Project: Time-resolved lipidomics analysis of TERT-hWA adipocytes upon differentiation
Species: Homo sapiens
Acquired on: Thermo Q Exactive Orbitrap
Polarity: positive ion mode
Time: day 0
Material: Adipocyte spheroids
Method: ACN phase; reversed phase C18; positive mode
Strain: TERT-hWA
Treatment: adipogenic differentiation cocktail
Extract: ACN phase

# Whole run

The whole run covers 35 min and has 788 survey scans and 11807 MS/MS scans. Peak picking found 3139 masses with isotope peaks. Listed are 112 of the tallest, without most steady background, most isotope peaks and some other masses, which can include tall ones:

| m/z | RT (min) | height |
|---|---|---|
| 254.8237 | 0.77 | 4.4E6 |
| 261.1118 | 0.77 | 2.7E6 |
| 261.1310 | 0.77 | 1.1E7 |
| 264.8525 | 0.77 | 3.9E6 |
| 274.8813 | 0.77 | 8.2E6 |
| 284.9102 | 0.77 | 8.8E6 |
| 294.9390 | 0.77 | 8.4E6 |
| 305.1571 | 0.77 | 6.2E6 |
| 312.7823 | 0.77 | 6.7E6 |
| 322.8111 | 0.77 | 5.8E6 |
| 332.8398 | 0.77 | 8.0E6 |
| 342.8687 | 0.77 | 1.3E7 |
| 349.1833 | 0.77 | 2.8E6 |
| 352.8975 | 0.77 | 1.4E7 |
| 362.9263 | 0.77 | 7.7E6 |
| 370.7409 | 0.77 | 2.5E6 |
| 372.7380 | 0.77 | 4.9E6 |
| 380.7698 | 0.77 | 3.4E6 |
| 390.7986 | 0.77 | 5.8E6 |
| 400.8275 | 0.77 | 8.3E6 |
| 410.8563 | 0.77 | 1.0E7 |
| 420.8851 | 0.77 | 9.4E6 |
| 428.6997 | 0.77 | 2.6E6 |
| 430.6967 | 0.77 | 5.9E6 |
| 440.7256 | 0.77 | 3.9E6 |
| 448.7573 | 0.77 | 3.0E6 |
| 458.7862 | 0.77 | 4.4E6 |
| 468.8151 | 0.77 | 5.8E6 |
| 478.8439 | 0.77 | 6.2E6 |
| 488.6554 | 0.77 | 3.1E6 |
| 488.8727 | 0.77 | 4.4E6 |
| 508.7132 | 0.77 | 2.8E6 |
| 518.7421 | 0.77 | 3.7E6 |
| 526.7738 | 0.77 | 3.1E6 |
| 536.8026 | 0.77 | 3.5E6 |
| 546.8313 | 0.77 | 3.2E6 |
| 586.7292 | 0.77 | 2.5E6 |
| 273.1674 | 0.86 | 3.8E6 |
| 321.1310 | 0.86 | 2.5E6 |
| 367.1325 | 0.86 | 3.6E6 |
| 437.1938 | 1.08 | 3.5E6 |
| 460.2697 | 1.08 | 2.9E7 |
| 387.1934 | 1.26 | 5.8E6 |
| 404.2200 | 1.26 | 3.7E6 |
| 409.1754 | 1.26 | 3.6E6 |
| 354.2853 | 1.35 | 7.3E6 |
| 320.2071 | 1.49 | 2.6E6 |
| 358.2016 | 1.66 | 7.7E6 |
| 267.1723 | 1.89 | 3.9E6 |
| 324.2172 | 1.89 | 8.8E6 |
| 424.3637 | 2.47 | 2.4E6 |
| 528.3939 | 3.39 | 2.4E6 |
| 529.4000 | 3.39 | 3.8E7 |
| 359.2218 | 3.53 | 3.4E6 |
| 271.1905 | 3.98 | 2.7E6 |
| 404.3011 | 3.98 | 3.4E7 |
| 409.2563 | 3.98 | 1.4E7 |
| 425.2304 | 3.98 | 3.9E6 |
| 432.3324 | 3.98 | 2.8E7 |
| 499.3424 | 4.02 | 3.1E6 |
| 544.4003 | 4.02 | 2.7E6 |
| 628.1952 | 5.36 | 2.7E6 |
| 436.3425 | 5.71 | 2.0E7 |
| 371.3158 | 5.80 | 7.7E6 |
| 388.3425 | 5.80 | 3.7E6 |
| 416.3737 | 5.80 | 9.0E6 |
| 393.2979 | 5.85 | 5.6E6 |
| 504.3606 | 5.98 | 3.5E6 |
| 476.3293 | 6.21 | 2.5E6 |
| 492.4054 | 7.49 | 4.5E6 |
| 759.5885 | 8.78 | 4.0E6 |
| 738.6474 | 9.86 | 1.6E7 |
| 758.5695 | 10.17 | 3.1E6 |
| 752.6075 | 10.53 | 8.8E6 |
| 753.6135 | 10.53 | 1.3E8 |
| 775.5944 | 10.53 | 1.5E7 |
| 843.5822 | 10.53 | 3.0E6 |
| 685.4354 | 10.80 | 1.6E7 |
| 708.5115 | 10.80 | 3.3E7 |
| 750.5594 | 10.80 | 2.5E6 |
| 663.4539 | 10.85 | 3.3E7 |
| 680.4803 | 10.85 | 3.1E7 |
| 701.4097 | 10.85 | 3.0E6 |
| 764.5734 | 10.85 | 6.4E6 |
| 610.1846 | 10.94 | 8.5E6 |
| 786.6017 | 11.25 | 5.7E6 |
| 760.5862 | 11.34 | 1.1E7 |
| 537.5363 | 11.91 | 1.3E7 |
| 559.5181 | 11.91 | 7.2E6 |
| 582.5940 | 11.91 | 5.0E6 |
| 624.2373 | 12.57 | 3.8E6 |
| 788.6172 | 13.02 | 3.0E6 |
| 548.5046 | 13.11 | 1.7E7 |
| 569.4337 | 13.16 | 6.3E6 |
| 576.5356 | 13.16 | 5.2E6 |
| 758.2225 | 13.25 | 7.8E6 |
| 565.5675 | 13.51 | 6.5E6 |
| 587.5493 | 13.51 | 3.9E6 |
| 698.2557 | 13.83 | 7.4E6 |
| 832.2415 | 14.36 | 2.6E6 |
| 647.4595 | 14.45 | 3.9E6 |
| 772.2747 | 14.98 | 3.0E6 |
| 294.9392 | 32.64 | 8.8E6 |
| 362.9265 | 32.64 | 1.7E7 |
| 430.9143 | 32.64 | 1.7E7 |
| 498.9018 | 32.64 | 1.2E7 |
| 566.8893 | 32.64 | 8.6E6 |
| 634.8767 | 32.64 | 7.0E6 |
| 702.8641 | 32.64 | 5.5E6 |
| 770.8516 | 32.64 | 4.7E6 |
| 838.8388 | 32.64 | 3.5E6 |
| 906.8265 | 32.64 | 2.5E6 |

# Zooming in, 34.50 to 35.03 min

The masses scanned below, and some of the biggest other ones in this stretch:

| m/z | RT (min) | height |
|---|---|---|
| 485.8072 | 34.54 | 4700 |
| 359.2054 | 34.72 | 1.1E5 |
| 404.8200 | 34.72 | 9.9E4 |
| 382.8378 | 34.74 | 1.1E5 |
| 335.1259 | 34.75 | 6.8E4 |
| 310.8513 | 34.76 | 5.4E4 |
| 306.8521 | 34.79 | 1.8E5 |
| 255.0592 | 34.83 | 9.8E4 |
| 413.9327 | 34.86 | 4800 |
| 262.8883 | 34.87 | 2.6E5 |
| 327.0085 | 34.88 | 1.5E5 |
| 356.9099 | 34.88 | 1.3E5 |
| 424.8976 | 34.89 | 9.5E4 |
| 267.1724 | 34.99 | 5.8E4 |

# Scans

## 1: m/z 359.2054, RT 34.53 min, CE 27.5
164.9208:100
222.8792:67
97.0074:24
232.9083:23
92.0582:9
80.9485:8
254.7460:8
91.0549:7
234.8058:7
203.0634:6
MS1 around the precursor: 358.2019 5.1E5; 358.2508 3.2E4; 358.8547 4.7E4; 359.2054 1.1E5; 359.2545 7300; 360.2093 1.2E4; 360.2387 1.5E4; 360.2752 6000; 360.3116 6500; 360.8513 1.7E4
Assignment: Tentative composition C21H28NO4+. The selected precursor is its M+1 isotope peak.

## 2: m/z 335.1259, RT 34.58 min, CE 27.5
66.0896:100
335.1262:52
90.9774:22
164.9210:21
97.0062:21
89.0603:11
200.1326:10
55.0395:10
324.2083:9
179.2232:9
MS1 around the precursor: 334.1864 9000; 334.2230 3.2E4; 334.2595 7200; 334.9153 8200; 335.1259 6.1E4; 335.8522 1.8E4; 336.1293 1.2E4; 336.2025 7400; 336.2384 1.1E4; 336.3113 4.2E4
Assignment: Composition C19H20NaO4+; not identified further. This ion alone may not settle the call. Some main peaks are unassigned, so the spectrum may be mixed.

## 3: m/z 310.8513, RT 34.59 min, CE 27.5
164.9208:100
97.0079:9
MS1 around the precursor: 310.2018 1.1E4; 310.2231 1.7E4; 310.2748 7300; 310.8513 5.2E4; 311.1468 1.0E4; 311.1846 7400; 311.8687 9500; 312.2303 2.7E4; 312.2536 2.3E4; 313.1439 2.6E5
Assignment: Reads as inorganic or metal-containing ion. This scan alone may not settle the call. Estimated probability 0.78.

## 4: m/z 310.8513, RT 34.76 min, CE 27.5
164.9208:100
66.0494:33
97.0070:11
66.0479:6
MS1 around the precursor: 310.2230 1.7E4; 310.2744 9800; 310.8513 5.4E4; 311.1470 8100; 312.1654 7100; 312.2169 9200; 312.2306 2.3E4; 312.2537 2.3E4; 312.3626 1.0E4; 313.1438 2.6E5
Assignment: Reads as inorganic or metal-containing ion. This scan alone may not settle the call. Estimated probability 0.78.

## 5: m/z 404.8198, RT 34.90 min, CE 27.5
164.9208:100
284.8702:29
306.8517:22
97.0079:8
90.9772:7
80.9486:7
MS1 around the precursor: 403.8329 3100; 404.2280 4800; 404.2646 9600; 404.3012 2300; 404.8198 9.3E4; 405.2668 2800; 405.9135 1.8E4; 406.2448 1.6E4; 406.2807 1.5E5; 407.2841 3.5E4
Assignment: Reads as inorganic or metal-containing ion. Estimated probability 0.80.

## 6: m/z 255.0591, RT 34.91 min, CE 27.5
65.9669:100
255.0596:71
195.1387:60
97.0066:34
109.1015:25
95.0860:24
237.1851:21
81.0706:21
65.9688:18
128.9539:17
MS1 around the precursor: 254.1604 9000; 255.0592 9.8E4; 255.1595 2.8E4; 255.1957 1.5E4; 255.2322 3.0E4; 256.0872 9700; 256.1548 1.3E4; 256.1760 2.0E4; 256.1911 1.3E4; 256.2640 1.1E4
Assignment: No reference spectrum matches. No formula scored well.

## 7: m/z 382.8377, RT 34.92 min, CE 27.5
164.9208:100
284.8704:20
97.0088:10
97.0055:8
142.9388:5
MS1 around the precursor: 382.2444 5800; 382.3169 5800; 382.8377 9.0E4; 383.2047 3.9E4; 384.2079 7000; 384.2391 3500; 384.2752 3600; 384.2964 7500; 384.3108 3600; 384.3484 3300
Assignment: Reads as inorganic or metal-containing ion. Estimated probability 0.80.

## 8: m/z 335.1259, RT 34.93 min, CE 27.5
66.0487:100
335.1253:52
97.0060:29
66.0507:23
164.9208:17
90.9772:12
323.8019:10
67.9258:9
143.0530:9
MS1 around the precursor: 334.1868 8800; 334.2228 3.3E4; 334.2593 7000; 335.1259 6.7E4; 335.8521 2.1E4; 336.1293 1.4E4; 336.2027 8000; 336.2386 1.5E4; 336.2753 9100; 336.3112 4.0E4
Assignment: Composition C19H20NaO4+; not identified further. This ion alone may not settle the call. Some main peaks are unassigned, so the spectrum may be mixed.

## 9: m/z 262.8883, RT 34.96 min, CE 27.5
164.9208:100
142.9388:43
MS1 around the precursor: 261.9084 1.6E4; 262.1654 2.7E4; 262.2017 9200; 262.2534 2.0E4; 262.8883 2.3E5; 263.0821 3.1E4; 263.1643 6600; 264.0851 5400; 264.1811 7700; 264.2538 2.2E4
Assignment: Reads as inorganic or metal-containing ion. Estimated probability 0.80.

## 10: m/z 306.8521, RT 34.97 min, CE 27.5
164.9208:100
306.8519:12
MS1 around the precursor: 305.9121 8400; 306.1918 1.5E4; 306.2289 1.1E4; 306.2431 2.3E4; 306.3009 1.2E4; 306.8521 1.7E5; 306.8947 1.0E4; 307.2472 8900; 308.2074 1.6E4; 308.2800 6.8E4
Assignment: Reads as inorganic or metal-containing ion. Estimated probability 0.80.

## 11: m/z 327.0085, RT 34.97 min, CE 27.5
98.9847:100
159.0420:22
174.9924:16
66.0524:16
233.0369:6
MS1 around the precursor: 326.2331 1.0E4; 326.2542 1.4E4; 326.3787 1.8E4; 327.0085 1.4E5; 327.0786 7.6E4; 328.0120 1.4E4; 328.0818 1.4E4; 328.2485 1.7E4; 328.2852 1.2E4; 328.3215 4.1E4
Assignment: Tentative composition C9H19Cl3O4P+.

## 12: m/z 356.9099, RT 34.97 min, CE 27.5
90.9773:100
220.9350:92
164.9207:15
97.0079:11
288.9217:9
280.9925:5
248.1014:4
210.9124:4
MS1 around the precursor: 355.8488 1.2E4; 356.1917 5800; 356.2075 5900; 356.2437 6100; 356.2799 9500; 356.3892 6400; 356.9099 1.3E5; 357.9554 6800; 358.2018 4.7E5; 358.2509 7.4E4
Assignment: Reads as inorganic or metal-containing ion. This scan alone may not settle the call. Estimated probability 0.78.

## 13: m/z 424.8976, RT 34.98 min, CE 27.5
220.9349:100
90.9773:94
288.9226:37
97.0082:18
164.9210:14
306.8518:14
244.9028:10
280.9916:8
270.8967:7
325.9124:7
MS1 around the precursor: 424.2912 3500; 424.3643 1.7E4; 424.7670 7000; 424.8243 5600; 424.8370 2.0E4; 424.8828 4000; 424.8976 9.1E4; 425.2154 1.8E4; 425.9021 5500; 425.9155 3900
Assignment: Reads as inorganic or metal-containing ion. This scan alone may not settle the call. Estimated probability 0.78.

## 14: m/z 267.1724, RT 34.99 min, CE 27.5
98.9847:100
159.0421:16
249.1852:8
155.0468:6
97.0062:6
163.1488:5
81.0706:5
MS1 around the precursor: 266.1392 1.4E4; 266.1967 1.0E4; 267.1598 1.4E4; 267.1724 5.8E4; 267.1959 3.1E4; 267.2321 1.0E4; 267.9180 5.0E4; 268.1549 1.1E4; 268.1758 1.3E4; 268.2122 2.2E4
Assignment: [M+H]+ of C12H27O4P; probably Tributyl phosphate, CCCCOP(=O)(OCCCC)OCCCC or a near isomer. Estimated probability 0.73. The spectrum may be mixed.
Candidates for C12H27O4P [M+H]+, with the chance of each:
- Tributyl phosphate, CCCCOP(=O)(OCCCC)OCCCC 0.39
- Triisobutyl phosphate, CC(C)COP(=O)(OCC(C)C)OCC(C)C 0.04
- something else 0.57

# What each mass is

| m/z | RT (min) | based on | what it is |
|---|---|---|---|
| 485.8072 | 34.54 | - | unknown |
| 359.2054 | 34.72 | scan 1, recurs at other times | perhaps an isotope peak of C21H28NO4+ (perhaps background, or a peak's tail) |
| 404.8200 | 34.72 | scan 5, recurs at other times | probably an inorganic or metal-containing ion (perhaps background, or a peak's tail) |
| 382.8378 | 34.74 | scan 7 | probably an inorganic or metal-containing ion |
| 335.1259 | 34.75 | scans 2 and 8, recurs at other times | probably C19H20NaO4+ (the spectrum may be mixed) (perhaps background, or a peak's tail) |
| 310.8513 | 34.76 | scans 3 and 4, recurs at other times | probably an inorganic or metal-containing ion (perhaps background, or a peak's tail) |
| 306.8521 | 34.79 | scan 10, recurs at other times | probably an inorganic or metal-containing ion (perhaps background, or a peak's tail) |
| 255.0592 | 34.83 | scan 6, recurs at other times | unknown (perhaps background, or a peak's tail) |
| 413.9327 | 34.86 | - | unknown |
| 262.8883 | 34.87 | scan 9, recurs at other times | probably an inorganic or metal-containing ion (perhaps background, or a peak's tail) |
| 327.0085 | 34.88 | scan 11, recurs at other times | tentatively C9H19Cl3O4P+ (perhaps background, or a peak's tail) |
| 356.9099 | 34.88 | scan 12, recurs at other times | probably an inorganic or metal-containing ion (perhaps background, or a peak's tail) |
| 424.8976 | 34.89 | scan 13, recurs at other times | probably an inorganic or metal-containing ion (perhaps background, or a peak's tail) |
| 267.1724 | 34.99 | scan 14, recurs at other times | likely Tributyl phosphate or an isomer, C12H27O4P [M+H]+ (the spectrum may be mixed), usually a lab contaminant (perhaps background, or a peak's tail) |